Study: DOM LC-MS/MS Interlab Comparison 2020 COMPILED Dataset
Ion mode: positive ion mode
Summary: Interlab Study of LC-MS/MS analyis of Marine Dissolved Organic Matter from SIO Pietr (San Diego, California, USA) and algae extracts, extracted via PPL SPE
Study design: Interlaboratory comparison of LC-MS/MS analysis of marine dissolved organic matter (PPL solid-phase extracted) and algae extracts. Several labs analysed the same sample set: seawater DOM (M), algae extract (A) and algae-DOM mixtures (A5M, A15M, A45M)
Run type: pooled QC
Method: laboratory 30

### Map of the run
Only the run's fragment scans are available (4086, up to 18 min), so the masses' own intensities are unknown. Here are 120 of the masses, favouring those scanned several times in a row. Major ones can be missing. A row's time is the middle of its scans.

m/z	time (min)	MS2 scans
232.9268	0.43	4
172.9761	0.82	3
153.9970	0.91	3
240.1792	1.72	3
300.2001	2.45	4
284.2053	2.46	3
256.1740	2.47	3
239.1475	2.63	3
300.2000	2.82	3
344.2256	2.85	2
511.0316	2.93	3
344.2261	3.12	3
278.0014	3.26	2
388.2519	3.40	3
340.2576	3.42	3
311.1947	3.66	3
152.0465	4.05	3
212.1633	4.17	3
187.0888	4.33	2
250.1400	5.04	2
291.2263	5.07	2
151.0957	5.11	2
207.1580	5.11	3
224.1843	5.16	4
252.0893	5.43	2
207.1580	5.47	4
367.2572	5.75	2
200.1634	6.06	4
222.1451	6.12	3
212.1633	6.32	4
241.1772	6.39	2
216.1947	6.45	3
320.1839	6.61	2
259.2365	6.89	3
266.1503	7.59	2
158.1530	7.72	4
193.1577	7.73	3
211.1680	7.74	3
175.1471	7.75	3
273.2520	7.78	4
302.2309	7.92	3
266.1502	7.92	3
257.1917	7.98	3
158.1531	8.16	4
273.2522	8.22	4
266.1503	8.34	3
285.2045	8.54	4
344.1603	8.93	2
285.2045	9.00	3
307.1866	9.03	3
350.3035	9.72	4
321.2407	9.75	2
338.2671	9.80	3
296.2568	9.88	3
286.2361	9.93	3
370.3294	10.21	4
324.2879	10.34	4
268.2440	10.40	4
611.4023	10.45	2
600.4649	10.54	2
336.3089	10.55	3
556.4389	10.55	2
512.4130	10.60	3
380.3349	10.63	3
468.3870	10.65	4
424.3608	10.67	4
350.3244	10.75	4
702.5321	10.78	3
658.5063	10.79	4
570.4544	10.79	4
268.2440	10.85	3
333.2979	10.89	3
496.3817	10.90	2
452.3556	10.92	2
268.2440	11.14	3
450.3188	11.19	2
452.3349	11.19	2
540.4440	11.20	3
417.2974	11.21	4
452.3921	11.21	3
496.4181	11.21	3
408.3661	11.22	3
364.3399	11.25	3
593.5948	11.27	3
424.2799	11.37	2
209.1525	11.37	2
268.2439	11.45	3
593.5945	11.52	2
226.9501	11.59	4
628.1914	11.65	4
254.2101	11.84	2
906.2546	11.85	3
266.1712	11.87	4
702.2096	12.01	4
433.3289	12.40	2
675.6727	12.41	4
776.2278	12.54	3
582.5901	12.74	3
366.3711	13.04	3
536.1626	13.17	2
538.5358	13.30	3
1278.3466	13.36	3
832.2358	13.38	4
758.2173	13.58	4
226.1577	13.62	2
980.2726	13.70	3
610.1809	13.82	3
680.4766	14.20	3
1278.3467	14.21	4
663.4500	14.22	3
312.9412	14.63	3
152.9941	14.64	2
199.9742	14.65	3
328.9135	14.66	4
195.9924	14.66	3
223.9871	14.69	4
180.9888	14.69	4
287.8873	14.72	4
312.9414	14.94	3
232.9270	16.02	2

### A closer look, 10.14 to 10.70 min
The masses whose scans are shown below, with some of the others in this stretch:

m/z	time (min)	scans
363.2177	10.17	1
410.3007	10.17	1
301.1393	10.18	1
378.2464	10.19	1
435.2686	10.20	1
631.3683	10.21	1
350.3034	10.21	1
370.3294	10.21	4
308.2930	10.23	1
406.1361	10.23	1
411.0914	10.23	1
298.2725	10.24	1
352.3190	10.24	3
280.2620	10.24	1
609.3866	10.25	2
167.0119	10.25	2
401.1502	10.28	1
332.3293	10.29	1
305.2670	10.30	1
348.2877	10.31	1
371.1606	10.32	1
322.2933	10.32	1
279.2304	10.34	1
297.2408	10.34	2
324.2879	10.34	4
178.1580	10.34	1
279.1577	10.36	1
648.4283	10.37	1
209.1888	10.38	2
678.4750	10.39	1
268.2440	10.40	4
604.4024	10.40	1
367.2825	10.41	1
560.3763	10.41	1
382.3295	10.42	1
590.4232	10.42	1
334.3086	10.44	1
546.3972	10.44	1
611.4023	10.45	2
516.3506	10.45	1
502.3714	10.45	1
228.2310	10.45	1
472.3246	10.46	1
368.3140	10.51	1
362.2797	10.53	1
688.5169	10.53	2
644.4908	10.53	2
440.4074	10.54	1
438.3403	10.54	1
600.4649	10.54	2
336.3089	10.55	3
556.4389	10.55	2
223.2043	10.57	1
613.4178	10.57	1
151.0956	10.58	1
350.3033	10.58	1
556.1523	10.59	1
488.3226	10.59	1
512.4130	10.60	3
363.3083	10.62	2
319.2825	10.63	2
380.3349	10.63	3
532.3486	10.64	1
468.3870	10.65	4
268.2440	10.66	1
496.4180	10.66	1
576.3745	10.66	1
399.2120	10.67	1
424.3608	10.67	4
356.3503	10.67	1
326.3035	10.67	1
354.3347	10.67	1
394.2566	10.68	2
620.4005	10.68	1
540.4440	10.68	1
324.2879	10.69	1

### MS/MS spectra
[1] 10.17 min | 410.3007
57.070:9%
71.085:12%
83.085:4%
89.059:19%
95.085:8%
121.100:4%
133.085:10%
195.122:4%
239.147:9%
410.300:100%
Low-mass fragments fit 133.085 C6H13O3+, 121.100 C9H13+, 95.085 C7H11+, 89.059 C4H9O2+, 83.085 C6H11+, 71.085 C5H11+, 57.070 C4H9+. Commonly read as 133.085 (polyethylene glycol unit), 89.059 (polyethylene glycol unit), though other structures fit. Ranked ion formulas (unconfirmed): C20H45NO5P+, score 0.39. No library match.

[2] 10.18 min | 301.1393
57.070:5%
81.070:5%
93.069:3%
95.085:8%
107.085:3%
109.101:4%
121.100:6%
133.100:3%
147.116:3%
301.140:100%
Best ion formula, uncertain: C16H22NaO4+. Estimated probability 0.59.
Peak assignments:
- 301.140: precursor
- 147.116: C11H15+
- 133.100: C10H13+
- 121.100: C9H13+
- 109.101: C8H13+
- 107.085: C8H11+
- 95.085: C7H11+
- 93.069: C7H9+
- 81.070: C6H9+
- 57.070: C4H9+

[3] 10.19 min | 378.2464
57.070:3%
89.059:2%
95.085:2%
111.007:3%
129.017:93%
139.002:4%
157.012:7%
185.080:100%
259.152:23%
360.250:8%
Level 2: Tributyl citrate | C18H32O7 | [M+NH4]+ | CCCCOC(=O)CC(O)(CC(=O)OCCCC)C(=O)OCCCC. Belongs to Carboxylic acids and derivatives.
Peak assignments:
- 259.152: C13H23O5+
- 185.080: C9H13O4+
- 157.012: C6H5O5+
- 129.017: C5H5O4+
- 111.007: C5H3O3+
- 57.070: C4H9+

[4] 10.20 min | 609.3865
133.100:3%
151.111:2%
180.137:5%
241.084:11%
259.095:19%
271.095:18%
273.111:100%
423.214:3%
Tentatively COc1cc(CNC(=O)CCCCC=CC(C)C)cc(-c2cc(CNC(=O)CCCCC=CC(C)C)cc(OC)c2O)c1O or a related isomer (C36H52N2O6, [M+H]+). Estimated probability 0.52.
Peak assignments:
- 273.111: C16H17O4+
- 271.095: C16H15O4+
- 259.095: C15H15O4+
- 241.084: C15H13O3+
- 180.137: C11H18NO+
Possible structures for C36H52N2O6 [M+H]+ (probability):
- COc1cc(CNC(=O)CCCCC=CC(C)C)cc(-c2cc(CNC(=O)CCCCC=CC(C)C)cc(OC)c2O)c1O: 50%
- COc1c(O)ccc(CNC(=O)CCCCC=CC(C)C)c1-c1c(CNC(=O)CCCCC=CC(C)C)ccc(O)c1OC: 6%
- COc1cc(CNC(=O)CCCCC=CC(C)C)cc(-c2c(CNC(=O)CCCCC=CC(C)C)ccc(O)c2OC)c1O: 6%
- COc1cc(CNC(=O)CCCCC=CC(C)C)ccc1Oc1cc(CNC(=O)CCCCC=CC(C)C)cc(OC)c1O: 5%
- other: 33%

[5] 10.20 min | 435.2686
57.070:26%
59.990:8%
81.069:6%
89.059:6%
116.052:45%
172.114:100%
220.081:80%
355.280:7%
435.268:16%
Best ion formula, uncertain: C23H40NaO6+. Another ion of the same compound would help confirm this. Much of the strong signal is not assigned to this ion.

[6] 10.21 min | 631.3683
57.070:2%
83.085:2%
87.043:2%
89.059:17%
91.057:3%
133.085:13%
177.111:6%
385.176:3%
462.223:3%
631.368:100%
Elutes with scan 4, and together they fit one molecule, C36H52N2O6, as [M+H]+ there and [M+Na]+ here. That would make the ion C36H52N2NaO6+.
Peak assignments:
- 631.368: precursor
- 462.223: C26H33NNaO5+
- 385.176: C24H26NaO3+
- 87.043: C4H7O2+
- 83.085: C6H11+
- 57.070: C4H9+

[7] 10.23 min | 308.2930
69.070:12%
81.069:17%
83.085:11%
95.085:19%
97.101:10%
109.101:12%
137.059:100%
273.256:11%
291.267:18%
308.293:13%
Best ion formula, uncertain: C20H38NO+. Estimated probability 0.82.
Peak assignments:
- 308.293: precursor
- 291.267: C20H35O+ (NH3 lost)
- 273.256: C20H33+ (H2O + NH3 lost)
- 109.101: C8H13+
- 97.101: C7H13+
- 95.085: C7H11+
- 83.085: C6H11+
- 81.069: C6H9+
- 69.070: C5H9+

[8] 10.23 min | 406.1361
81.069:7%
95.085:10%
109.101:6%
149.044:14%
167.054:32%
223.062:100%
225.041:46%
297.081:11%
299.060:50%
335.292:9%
Likely siloxane background ion. Estimated probability 0.95.

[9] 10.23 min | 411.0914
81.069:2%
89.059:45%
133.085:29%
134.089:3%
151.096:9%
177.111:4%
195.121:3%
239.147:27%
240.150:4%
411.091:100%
Low-mass fragments fit 151.096 C6H15O4+, 133.085 C6H13O3+, 89.059 C4H9O2+, 81.069 C6H9+. Commonly read as 133.085 (polyethylene glycol unit), 89.059 (polyethylene glycol unit), though other structures fit. No formula scored well. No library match.

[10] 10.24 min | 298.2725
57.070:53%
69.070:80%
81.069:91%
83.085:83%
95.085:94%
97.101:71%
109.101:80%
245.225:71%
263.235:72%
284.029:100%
Ion formula C18H36NO2+; adduct and structure open. Estimated probability 1.00.
Peak assignments:
- 263.235: C18H31O+ (H2O + NH3 lost)
- 245.225: C18H29+ (2 H2O + NH3 lost)
- 109.101: C8H13+
- 97.101: C7H13+
- 95.085: C7H11+
- 83.085: C6H11+
- 81.069: C6H9+
- 69.070: C5H9+
- 57.070: C4H9+

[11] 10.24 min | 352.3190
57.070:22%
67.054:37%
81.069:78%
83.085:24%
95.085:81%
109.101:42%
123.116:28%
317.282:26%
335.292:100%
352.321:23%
Ion formula C22H42NO2+; adduct and structure open. Estimated probability 1.00.
Peak assignments:
- 352.321: precursor
- 335.292: C22H39O2+ (NH3 lost)
- 317.282: C22H37O+ (H2O + NH3 lost)
- 123.116: C9H15+
- 109.101: C8H13+
- 95.085: C7H11+
- 83.085: C6H11+
- 81.069: C6H9+
- 67.054: C5H7+
- 57.070: C4H9+

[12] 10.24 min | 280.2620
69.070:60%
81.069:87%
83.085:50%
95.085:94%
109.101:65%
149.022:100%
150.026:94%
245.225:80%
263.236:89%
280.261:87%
Ion formula C18H34NO+; adduct and structure open. Estimated probability 0.97.
Peak assignments:
- 280.261: precursor
- 263.236: C18H31O+ (NH3 lost)
- 245.225: C18H29+ (H2O + NH3 lost)
- 109.101: C8H13+
- 95.085: C7H11+
- 83.085: C6H11+
- 81.069: C6H9+
- 69.070: C5H9+

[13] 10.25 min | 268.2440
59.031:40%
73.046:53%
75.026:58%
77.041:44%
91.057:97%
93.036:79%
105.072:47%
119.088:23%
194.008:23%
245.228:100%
No formula scored well. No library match.

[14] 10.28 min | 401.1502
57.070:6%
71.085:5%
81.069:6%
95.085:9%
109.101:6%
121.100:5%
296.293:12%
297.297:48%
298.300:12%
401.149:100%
Low-mass fragments fit 121.100 C9H13+, 109.101 C8H13+, 95.085 C7H11+, 81.069 C6H9+, 71.085 C5H11+, 57.070 C4H9+. No formula scored well. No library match.

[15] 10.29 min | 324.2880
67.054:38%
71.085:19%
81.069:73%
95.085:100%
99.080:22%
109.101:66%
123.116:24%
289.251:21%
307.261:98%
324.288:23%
Ion formula C20H38NO2+; adduct and structure open. Estimated probability 1.00.
Peak assignments:
- 324.288: precursor
- 307.261: C20H35O2+ (NH3 lost)
- 289.251: C20H33O+ (H2O + NH3 lost)
- 123.116: C9H15+
- 109.101: C8H13+
- 99.080: C6H11O+
- 95.085: C7H11+
- 81.069: C6H9+
- 71.085: C5H11+
- 67.054: C5H7+

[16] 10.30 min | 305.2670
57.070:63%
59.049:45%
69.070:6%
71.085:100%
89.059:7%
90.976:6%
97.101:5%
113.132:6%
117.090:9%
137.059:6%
Ion C17H37O4+, likely [M+H]+ of C17H36O4; structure open. Estimated probability 0.98. Class: Organooxygen compounds.
Peak assignments:
- 117.090: C6H13O2+
- 113.132: C8H17+
- 97.101: C7H13+
- 71.085: C5H11+
- 69.070: C5H9+
- 59.049: C3H7O+
- 57.070: C4H9+
Possible structures for C17H36O4 [M+H]+ (probability):
- CCCCC(CC)COCC(C)OCC(C)OCC(C)O: 16%
- 2-[2-(2-undecoxyethoxy)ethoxy]ethanol, CCCCCCCCCCCOCCOCCOCCO: 15%
- 2-[2-[2-(2-ethylhexoxy)propoxy]propoxy]propan-1-ol, CCCCC(CC)COC(C)COC(C)COC(C)CO: 7%
- 1-[1-(1-octoxypropan-2-yloxy)propan-2-yloxy]propan-2-ol, CCCCCCCCOCC(C)OCC(C)OCC(C)O: 5%
- other: 57%

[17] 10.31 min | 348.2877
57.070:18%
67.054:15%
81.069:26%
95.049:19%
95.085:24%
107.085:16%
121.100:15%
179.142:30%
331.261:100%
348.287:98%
Ion formula C22H38NO2+; adduct and structure open. Estimated probability 0.99.
Peak assignments:
- 348.287: precursor
- 331.261: C22H35O2+ (NH3 lost)
- 179.142: C12H19O+
- 121.100: C9H13+
- 107.085: C8H11+
- 95.085: C7H11+
- 95.049: C6H7O+
- 81.069: C6H9+
- 67.054: C5H7+
- 57.070: C4H9+

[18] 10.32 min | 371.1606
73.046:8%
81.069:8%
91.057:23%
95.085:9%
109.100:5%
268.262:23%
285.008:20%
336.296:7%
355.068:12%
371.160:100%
Low-mass fragments fit 109.100 C8H13+, 95.085 C7H11+, 81.069 C6H9+. No formula scored well. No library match.

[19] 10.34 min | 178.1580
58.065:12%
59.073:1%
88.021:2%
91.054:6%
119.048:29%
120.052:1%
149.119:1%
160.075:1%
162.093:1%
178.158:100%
Best ion formula, uncertain: C12H20N+.

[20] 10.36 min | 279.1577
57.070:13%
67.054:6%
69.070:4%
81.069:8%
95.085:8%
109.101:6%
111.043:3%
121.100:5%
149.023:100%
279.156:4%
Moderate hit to Dibutyl phthalate, CCCCOC(=O)c1ccccc1C(=O)OCCCC; C16H22O4 as [M+H]+. The formula is firmer than the structure. (Benzenoids > Benzene and substituted derivatives).
Peak assignments:
- 279.156: precursor
- 149.023: C8H5O3+
- 121.100: C9H13+
- 109.101: C8H13+
- 95.085: C7H11+
- 81.069: C6H9+
- 69.070: C5H9+
- 67.054: C5H7+

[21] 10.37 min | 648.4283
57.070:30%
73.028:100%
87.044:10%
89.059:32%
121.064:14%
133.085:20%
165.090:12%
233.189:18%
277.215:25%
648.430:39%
Ion C33H62NO11+, likely [M+NH4]+ of C33H58O11; structure open. Estimated probability 0.93. Class: Benzene and substituted derivatives.
Peak assignments:
- 648.430: precursor
- 277.215: C18H29O2+
- 233.189: C16H25O+
- 165.090: C10H13O2+
- 133.085: C6H13O3+
- 121.064: C8H9O+
- 89.059: C4H9O2+
- 87.044: C4H7O2+
- 73.028: C3H5O2+
- 57.070: C4H9+
Possible structures for C33H58O11 [M+NH4]+ (probability):
- CC(C)(C)CC(C)(C)c1ccc(OCCOCCOCCOCCOCCOCCOCCOCCOCCOC=O)cc1 (in silico): 16%
- other: 84%

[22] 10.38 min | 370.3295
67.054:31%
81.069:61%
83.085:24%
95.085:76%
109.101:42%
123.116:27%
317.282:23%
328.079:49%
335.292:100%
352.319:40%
Ion C22H44NO3+, likely [M+H]+ of C22H43NO3; structure open. Estimated probability 0.79.
Peak assignments:
- 352.319: C22H42NO2+ (H2O lost)
- 335.292: C22H39O2+ (H2O + NH3 lost)
- 317.282: C22H37O+ (2 H2O + NH3 lost)
- 123.116: C9H15+
- 109.101: C8H13+
- 95.085: C7H11+
- 83.085: C6H11+
- 81.069: C6H9+
- 67.054: C5H7+

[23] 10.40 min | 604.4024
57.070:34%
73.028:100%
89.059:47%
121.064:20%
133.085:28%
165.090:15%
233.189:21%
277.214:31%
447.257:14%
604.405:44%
Ion C31H58NO10+, likely [M+NH4]+ of C31H54O10; structure open. Estimated probability 0.77.
Peak assignments:
- 604.405: precursor
- 447.257: C22H39O9+
- 277.214: C18H29O2+
- 233.189: C16H25O+
- 165.090: C10H13O2+
- 133.085: C6H13O3+
- 121.064: C8H9O+
- 89.059: C4H9O2+
- 73.028: C3H5O2+
- 57.070: C4H9+
Possible structures for C31H54O10 [M+NH4]+ (probability):
- CC(C)(C)CC(C)(C)c1ccc(OCCOCCOCCOCCOCCOCCOCCOCCOC=O)cc1 (in silico): 17%
- other: 83%

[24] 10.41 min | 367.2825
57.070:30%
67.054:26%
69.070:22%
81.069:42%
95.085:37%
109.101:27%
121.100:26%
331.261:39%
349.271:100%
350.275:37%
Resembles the [M+H-2H2O]+ spectrum of 8-hydroxy-8-(3-octyloxiran-2-yl)octanoic acid (CCCCCCCCC1OC1C(O)CCCCCCC(=O)O, m/z 279.2319); the precursor differs by +C4H8O2. That gives C22H39O4+. The formula is firmer than the structure.
Peak assignments:
- 349.271: C22H37O3+ (H2O lost)
- 331.261: C22H35O2+ (2 H2O lost)
- 121.100: C9H13+
- 109.101: C8H13+
- 95.085: C7H11+
- 81.069: C6H9+
- 69.070: C5H9+
- 67.054: C5H7+
- 57.070: C4H9+

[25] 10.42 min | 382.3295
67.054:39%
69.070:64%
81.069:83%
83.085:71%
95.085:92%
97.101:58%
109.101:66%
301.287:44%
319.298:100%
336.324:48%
Ion formula C23H44NO3+; adduct and structure open. Estimated probability 0.99.
Peak assignments:
- 336.324: C22H42NO+ (CH2O2 lost)
- 319.298: C22H39O+ (CH5NO2 lost)
- 301.287: C22H37+
- 109.101: C8H13+
- 97.101: C7H13+
- 95.085: C7H11+
- 83.085: C6H11+
- 81.069: C6H9+
- 69.070: C5H9+
- 67.054: C5H7+

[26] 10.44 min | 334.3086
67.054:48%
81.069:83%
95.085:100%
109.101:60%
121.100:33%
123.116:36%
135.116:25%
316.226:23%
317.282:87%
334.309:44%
Ion formula C22H40NO+; adduct and structure open. Estimated probability 1.00. Class: Fatty Acyls.
Peak assignments:
- 334.309: precursor
- 317.282: C22H37O+ (NH3 lost)
- 135.116: C10H15+
- 123.116: C9H15+
- 121.100: C9H13+
- 109.101: C8H13+
- 95.085: C7H11+
- 81.069: C6H9+
- 67.054: C5H7+

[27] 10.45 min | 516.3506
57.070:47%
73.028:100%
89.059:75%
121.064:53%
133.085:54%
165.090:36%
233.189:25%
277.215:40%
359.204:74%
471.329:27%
Ion C27H50NO8+, likely [M+NH4]+ of C27H46O8; structure open. Estimated probability 0.83.
Peak assignments:
- 471.329: C26H47O7+ (CH3NO lost)
- 359.204: C18H31O7+
- 277.215: C18H29O2+
- 233.189: C16H25O+
- 165.090: C10H13O2+
- 121.064: C8H9O+
- 73.028: C3H5O2+
- 57.070: C4H9+
Possible structures for C27H46O8 [M+NH4]+ (probability):
- CC(C)(C)CC(C)(C)c1ccc(OCCOCCOCCOCCOCCOCCOC=O)cc1 (in silico): 16%
- other: 84%

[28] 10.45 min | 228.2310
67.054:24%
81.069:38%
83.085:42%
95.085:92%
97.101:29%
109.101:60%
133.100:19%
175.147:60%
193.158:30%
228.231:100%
Ion formula C14H30NO+; adduct and structure open. Estimated probability 0.97.
Peak assignments:
- 228.231: precursor
- 109.101: C8H13+
- 97.101: C7H13+
- 95.085: C7H11+
- 83.085: C6H11+
- 81.069: C6H9+
- 67.054: C5H7+

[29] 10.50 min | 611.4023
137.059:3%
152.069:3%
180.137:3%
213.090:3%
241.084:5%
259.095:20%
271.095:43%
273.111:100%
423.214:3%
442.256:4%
[M+H]+ of C36H54N2O6, probably 6'',7''-dihydro-5',5'''-dicapsaicin, COc1cc(CNC(=O)CCCCC=CC(C)C)cc(-c2cc(CNC(=O)CCCCCCC(C)C)cc(OC)c2O)c1O. Estimated probability 0.71. Class: Benzene and substituted derivatives.
Peak assignments:
- 273.111: C16H17O4+
- 271.095: C16H15O4+
- 259.095: C15H15O4+
- 241.084: C15H13O3+
Possible structures for C36H54N2O6 [M+H]+ (probability):
- 6'',7''-dihydro-5',5'''-dicapsaicin, COc1cc(CNC(=O)CCCCC=CC(C)C)cc(-c2cc(CNC(=O)CCCCCCC(C)C)cc(OC)c2O)c1O: 71%
- other: 29%

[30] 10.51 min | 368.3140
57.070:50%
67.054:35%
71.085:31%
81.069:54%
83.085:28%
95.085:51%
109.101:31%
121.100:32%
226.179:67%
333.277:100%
Ion C22H42NO3+, likely [M+H]+ of C22H41NO3; structure open. Estimated probability 0.76.
Peak assignments:
- 333.277: C22H37O2+ (H2O + NH3 lost)
- 226.179: C13H24NO2+
- 121.100: C9H13+
- 109.101: C8H13+
- 95.085: C7H11+
- 83.085: C6H11+
- 81.069: C6H9+
- 71.085: C5H11+
- 67.054: C5H7+
- 57.070: C4H9+

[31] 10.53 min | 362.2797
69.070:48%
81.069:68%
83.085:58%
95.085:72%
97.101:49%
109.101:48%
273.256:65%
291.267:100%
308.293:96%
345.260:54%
Low-mass fragments fit 109.101 C8H13+, 97.101 C7H13+, 95.085 C7H11+, 83.085 C6H11+, 81.069 C6H9+, 69.070 C5H9+. No formula scored well. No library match.

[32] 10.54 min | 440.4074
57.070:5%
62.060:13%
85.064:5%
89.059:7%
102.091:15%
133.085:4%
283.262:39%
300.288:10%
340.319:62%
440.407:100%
Ion C27H54NO3+, likely [M+H]+ of C27H53NO3; structure open. Estimated probability 0.97. Class: Fatty Acyls.
Peak assignments:
- 440.407: precursor
- 340.319: C21H42NO2+
- 300.288: C18H38NO2+
- 283.262: C18H35O2+
- 102.091: C5H12NO+
- 85.064: C5H9O+
- 62.060: C2H8NO+
- 57.070: C4H9+
Possible structures for C27H53NO3 [M+H]+ (probability):
- CCCCCCCCCCCCCCCC(=O)OCCN1C(C)(C)CC(O)CC1(C)C (in silico): 20%
- other: 80%

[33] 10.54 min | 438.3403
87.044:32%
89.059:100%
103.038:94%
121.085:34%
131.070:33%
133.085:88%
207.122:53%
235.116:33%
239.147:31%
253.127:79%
Ion C22H48NO7+, likely [M+NH4]+ of C22H44O7; structure open. Estimated probability 0.92. Class: Carboxylic acids and derivatives.
Peak assignments:
- 253.127: C10H21O7+
- 239.147: C10H23O6+
- 235.116: C10H19O6+
- 207.122: C9H19O5+
- 133.085: C6H13O3+
- 131.070: C6H11O3+
- 121.085: C5H13O3+
- 103.038: C4H7O3+
- 89.059: C4H9O2+
- 87.044: C4H7O2+
Possible structures for C22H44O7 [M+NH4]+ (probability):
- 3,6,9,12,15-Pentaoxaheptacosanoicacid, CCCCCCCCCCCCOCCOCCOCCOCCOCC(=O)O: 15%
- CCCCCCCCCCCCOC(=O)COCCOCCOCCOCCO (in silico): 4%
- other: 81%

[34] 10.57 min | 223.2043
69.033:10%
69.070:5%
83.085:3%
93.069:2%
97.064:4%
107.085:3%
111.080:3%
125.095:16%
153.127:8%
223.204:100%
Ion formula C15H27O+; adduct and structure open. Estimated probability 1.00.
Peak assignments:
- 223.204: precursor
- 153.127: C10H17O+ (C5H10 lost)
- 125.095: C8H13O+ (C7H14 lost)
- 111.080: C7H11O+
- 107.085: C8H11+
- 97.064: C6H9O+
- 93.069: C7H9+
- 83.085: C6H11+
- 69.070: C5H9+
- 69.033: C4H5O+

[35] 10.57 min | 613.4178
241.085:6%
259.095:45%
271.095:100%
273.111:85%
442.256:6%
Ion C36H57N2O6+, likely [M+H]+ of C36H56N2O6; structure open. Estimated probability 0.96. Class: Benzene and substituted derivatives.
Peak assignments:
- 442.256: C26H36NO5+
- 273.111: C16H17O4+
- 271.095: C16H15O4+
- 259.095: C15H15O4+
- 241.085: C15H13O3+
Possible structures for C36H56N2O6 [M+H]+ (probability):
- COc1cc(CNC(=O)CCCCCCC(C)C)cc(-c2cc(CNC(=O)CCCCCCC(C)C)cc(OC)c2O)c1O (in silico): 20%
- other: 80%

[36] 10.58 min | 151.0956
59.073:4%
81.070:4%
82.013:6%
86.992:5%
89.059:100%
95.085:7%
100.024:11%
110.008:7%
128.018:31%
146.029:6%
Tentatively Triethylene glycol, OCCOCCOCCO or a related isomer (C6H14O4, [M+H]+). Estimated probability 0.52. Class: Organooxygen compounds.
Peak assignments:
- 89.059: C4H9O2+ (C2H6O2 lost)
Possible structures for C6H14O4 [M+H]+ (probability):
- Triethylene glycol, OCCOCCOCCO: 47%
- other: 53%

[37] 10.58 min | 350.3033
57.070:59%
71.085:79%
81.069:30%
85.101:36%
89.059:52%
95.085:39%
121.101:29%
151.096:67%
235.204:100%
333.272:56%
Appears at about the same time as scan 30, and together they fit one molecule, C22H41NO3, as [M+H]+ there and [M+H-H2O]+ here. So this ion is probably C22H40NO2+.
Peak assignments:
- 235.204: C16H27O+
- 121.101: C9H13+
- 95.085: C7H11+
- 85.101: C6H13+
- 81.069: C6H9+
- 71.085: C5H11+
- 57.070: C4H9+

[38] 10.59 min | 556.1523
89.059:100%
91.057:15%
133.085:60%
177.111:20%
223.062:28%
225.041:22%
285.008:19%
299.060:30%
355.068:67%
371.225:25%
Likely siloxane background ion. Estimated probability 0.95.

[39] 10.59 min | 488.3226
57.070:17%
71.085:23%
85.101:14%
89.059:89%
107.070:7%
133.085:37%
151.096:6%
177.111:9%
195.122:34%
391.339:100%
[M+NH4]+ of C22H46O8S; probably CCCCCCCCCCCCCCOCCOCCOCCOCCOS(=O)(=O)O or a near isomer. Estimated probability 0.74. Class: Organic sulfuric acids and derivatives.
Peak assignments:
- 391.339: C22H47O5+ (H3NO3S lost)
- 195.122: C8H19O5+
- 177.111: C8H17O4+
- 151.096: C6H15O4+
- 133.085: C6H13O3+
- 107.070: C4H11O3+
- 89.059: C4H9O2+
- 85.101: C6H13+
- 71.085: C5H11+
- 57.070: C4H9+

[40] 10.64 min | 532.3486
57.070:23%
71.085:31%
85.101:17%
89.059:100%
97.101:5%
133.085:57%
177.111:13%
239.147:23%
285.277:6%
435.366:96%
Tentatively CCCCCCCCCCCCCCOCCOCCOCCOCCOCCOS(=O)(=O)O or a related isomer (C24H50O9S, [M+NH4]+). Estimated probability 0.69. Class: Organic sulfuric acids and derivatives.
Peak assignments:
- 435.366: C24H51O6+ (H3NO3S lost)
- 285.277: C18H37O2+
- 239.147: C10H23O6+
- 177.111: C8H17O4+
- 133.085: C6H13O3+
- 97.101: C7H13+
- 89.059: C4H9O2+
- 85.101: C6H13+
- 71.085: C5H11+
- 57.070: C4H9+

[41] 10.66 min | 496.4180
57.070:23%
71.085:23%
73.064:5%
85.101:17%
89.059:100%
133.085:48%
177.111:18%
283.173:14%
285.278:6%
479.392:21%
Tentatively 3,6,9,12,15,18-Hexaoxadotriacontan-1-ol, CCCCCCCCCCCCCCOCCOCCOCCOCCOCCOCCO or a related isomer (C26H54O7, [M+NH4]+). Estimated probability 0.58. Class: Organooxygen compounds.
Peak assignments:
- 479.392: C26H55O7+ (NH3 lost)
- 283.173: C12H27O7+
- 85.101: C6H13+
- 73.064: C4H9O+
- 71.085: C5H11+
- 57.070: C4H9+

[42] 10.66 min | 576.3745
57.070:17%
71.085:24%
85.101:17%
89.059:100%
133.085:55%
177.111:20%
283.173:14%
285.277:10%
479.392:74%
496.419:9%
Tentatively CCCCCCCCCCCCCCOCCOCCOCCOCCOCCOCCOS(=O)(=O)O or a related isomer (C26H54O10S, [M+NH4]+). Estimated probability 0.52. Class: Organic sulfuric acids and derivatives.
Peak assignments:
- 479.392: C26H55O7+ (H3NO3S lost)
- 285.277: C18H37O2+
- 283.173: C12H27O7+
- 177.111: C8H17O4+
- 133.085: C6H13O3+
- 89.059: C4H9O2+
- 85.101: C6H13+
- 71.085: C5H11+
- 57.070: C4H9+

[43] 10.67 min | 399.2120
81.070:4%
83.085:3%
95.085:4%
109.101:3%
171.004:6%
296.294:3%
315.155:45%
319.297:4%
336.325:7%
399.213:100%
Ion C22H32NaO5+, likely [M+Na]+ of C22H32O5; structure open. Estimated probability 0.94. Class: Benzene and substituted derivatives.
Peak assignments:
- 399.213: precursor
- 315.155: C17H24NaO4+ (C5H8O lost)
- 109.101: C8H13+
- 95.085: C7H11+
- 83.085: C6H11+
- 81.070: C6H9+
Possible structures for C22H32O5 [M+Na]+ (probability):
- 1-O-nonyl 2-O-(oxolan-2-ylmethyl) benzene-1,2-dicarboxylate, CCCCCCCCCOC(=O)c1ccccc1C(=O)OCC1CCCO1: 46%
- other: 54%

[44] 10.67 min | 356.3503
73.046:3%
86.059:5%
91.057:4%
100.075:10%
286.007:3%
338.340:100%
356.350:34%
Ion C22H46NO2+, likely [M+H]+ of C22H45NO2; structure open. Estimated probability 0.98.
Peak assignments:
- 356.350: precursor
- 338.340: C22H44NO+ (H2O lost)
- 100.075: C5H10NO+
- 86.059: C4H8NO+

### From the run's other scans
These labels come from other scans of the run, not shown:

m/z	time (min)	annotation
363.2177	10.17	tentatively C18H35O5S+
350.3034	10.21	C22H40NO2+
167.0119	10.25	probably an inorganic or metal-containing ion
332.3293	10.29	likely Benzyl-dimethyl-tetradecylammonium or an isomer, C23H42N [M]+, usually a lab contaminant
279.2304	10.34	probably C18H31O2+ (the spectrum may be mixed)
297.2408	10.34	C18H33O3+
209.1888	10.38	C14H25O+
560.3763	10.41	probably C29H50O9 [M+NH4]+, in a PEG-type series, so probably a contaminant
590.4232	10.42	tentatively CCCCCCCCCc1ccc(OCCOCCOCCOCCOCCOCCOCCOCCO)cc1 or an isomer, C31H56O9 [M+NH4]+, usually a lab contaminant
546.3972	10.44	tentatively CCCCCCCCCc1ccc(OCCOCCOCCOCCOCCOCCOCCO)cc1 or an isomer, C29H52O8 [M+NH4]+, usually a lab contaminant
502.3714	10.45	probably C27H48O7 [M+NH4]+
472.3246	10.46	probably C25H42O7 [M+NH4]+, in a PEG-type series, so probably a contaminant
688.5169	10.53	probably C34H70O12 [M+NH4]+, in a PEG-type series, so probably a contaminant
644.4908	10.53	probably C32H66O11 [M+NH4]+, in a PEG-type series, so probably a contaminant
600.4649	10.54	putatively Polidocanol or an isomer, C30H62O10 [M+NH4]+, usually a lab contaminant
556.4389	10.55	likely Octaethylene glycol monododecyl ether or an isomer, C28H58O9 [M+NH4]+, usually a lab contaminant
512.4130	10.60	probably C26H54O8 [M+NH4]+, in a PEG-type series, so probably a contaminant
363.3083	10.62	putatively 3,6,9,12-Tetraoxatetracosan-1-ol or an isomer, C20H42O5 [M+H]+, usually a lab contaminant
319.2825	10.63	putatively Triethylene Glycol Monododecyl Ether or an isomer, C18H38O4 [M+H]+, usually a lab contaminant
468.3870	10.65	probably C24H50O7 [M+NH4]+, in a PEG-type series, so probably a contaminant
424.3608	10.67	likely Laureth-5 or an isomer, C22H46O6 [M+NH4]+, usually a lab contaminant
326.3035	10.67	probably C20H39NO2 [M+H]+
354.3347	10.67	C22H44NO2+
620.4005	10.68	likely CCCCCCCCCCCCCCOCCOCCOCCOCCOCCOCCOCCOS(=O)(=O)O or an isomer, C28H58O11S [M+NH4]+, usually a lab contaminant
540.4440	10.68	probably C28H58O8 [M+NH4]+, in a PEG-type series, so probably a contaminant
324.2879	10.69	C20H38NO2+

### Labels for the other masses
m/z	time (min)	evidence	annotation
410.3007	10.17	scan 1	not assigned
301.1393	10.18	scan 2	tentatively C16H22NaO4+
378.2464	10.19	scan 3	putatively Tributyl citrate, C18H32O7 [M+NH4]+, usually a lab contaminant
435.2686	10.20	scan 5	tentatively C23H40NaO6+ (the spectrum may be mixed)
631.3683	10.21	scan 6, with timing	probably [M+Na]+ of the molecule that gives 609.3866 (C36H52N2O6)
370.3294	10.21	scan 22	probably C22H43NO3 [M+H]+
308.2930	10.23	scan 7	tentatively C20H38NO+
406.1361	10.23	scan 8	probably a siloxane background ion
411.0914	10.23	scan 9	not assigned
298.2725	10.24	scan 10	C18H36NO2+
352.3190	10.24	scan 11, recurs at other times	C22H42NO2+ (perhaps background, or a peak's tail)
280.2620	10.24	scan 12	C18H34NO+
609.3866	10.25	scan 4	tentatively COc1cc(CNC(=O)CCCCC=CC(C)C)cc(-c2cc(CNC(=O)CCCCC=CC(C)C)cc(OC)c2O)c1O or an isomer, C36H52N2O6 [M+H]+
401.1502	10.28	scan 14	not assigned
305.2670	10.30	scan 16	probably C17H36O4 [M+H]+
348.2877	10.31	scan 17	C22H38NO2+
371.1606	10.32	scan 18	not assigned
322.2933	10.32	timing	probably [M+NH4]+ of the molecule that gives 305.2670 (C17H36O4)
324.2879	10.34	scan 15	C20H38NO2+
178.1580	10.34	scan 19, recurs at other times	tentatively C12H20N+ (perhaps background, or a peak's tail)
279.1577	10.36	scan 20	tentatively Dibutyl phthalate or an isomer, C16H22O4 [M+H]+, usually a lab contaminant
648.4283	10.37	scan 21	probably C33H58O11 [M+NH4]+, in a PEG-type series, so probably a contaminant
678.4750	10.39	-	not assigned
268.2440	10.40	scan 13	not assigned
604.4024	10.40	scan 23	probably C31H54O10 [M+NH4]+, in a PEG-type series, so probably a contaminant
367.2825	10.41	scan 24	C22H39O4+
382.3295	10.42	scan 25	C23H44NO3+
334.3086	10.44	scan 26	C22H40NO+
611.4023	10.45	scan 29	likely 6'',7''-dihydro-5',5'''-dicapsaicin, C36H54N2O6 [M+H]+
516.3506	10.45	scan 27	probably C27H46O8 [M+NH4]+, in a PEG-type series, so probably a contaminant
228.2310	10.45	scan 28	C14H30NO+
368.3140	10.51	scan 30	probably C22H41NO3 [M+H]+
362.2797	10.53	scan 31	not assigned
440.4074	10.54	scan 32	probably C27H53NO3 [M+H]+
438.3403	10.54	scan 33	probably C22H44O7 [M+NH4]+
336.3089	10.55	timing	probably [M+NH4]+ of the molecule that gives 319.2825 (putatively Triethylene Glycol Monododecyl Ether or an isomer), usually a lab contaminant
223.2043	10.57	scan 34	C15H27O+
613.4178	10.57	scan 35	probably C36H56N2O6 [M+H]+
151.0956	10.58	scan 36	tentatively Triethylene glycol or an isomer, C6H14O4 [M+H]+, usually a lab contaminant
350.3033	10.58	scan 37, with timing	probably [M+H-H2O]+ of the molecule that gives 368.3140 (C22H41NO3)
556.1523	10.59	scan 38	probably a siloxane background ion
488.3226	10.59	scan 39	likely CCCCCCCCCCCCCCOCCOCCOCCOCCOS(=O)(=O)O or an isomer, C22H46O8S [M+NH4]+, usually a lab contaminant
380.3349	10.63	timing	probably [M+NH4]+ of the molecule that gives 363.3083 (putatively 3,6,9,12-Tetraoxatetracosan-1-ol or an isomer), usually a lab contaminant
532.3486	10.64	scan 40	tentatively CCCCCCCCCCCCCCOCCOCCOCCOCCOCCOS(=O)(=O)O or an isomer, C24H50O9S [M+NH4]+, usually a lab contaminant
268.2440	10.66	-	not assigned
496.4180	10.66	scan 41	tentatively 3,6,9,12,15,18-Hexaoxadotriacontan-1-ol or an isomer, C26H54O7 [M+NH4]+, usually a lab contaminant
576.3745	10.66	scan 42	tentatively CCCCCCCCCCCCCCOCCOCCOCCOCCOCCOCCOS(=O)(=O)O or an isomer, C26H54O10S [M+NH4]+, usually a lab contaminant
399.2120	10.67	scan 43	probably C22H32O5 [M+Na]+
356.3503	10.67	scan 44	probably C22H45NO2 [M+H]+
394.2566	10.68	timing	probably [M+NH4]+ of the molecule that gives 399.2120 (C22H32O5)

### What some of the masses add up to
- At 10.25 min, 2 masses probably come from one molecule, tentatively COc1cc(CNC(=O)CCCCC=CC(C)C)cc(-c2cc(CNC(=O)CCCCC=CC(C)C)cc(OC)c2O)c1O or an isomer (C36H52N2O6): 609.3866 [M+H]+ and 631.3683 [M+Na]+.
- At 10.30 min, 2 masses probably come from one molecule, C17H36O4: 305.2670 [M+H]+ and 322.2933 [M+NH4]+.
- At 10.51 min, 2 masses probably come from one molecule, C22H41NO3: 368.3140 [M+H]+ and 350.3033 [M+H-H2O]+.
- At 10.62 min, 2 masses probably come from one molecule, putatively 3,6,9,12-Tetraoxatetracosan-1-ol or an isomer (C20H42O5), usually a lab contaminant: 363.3083 [M+H]+ and 380.3349 [M+NH4]+.
- At 10.63 min, 2 masses probably come from one molecule, putatively Triethylene Glycol Monododecyl Ether or an isomer (C18H38O4), usually a lab contaminant: 319.2825 [M+H]+ and 336.3089 [M+NH4]+.
- At 10.67 min, 2 masses probably come from one molecule, C22H32O5: 399.2120 [M+Na]+ and 394.2566 [M+NH4]+.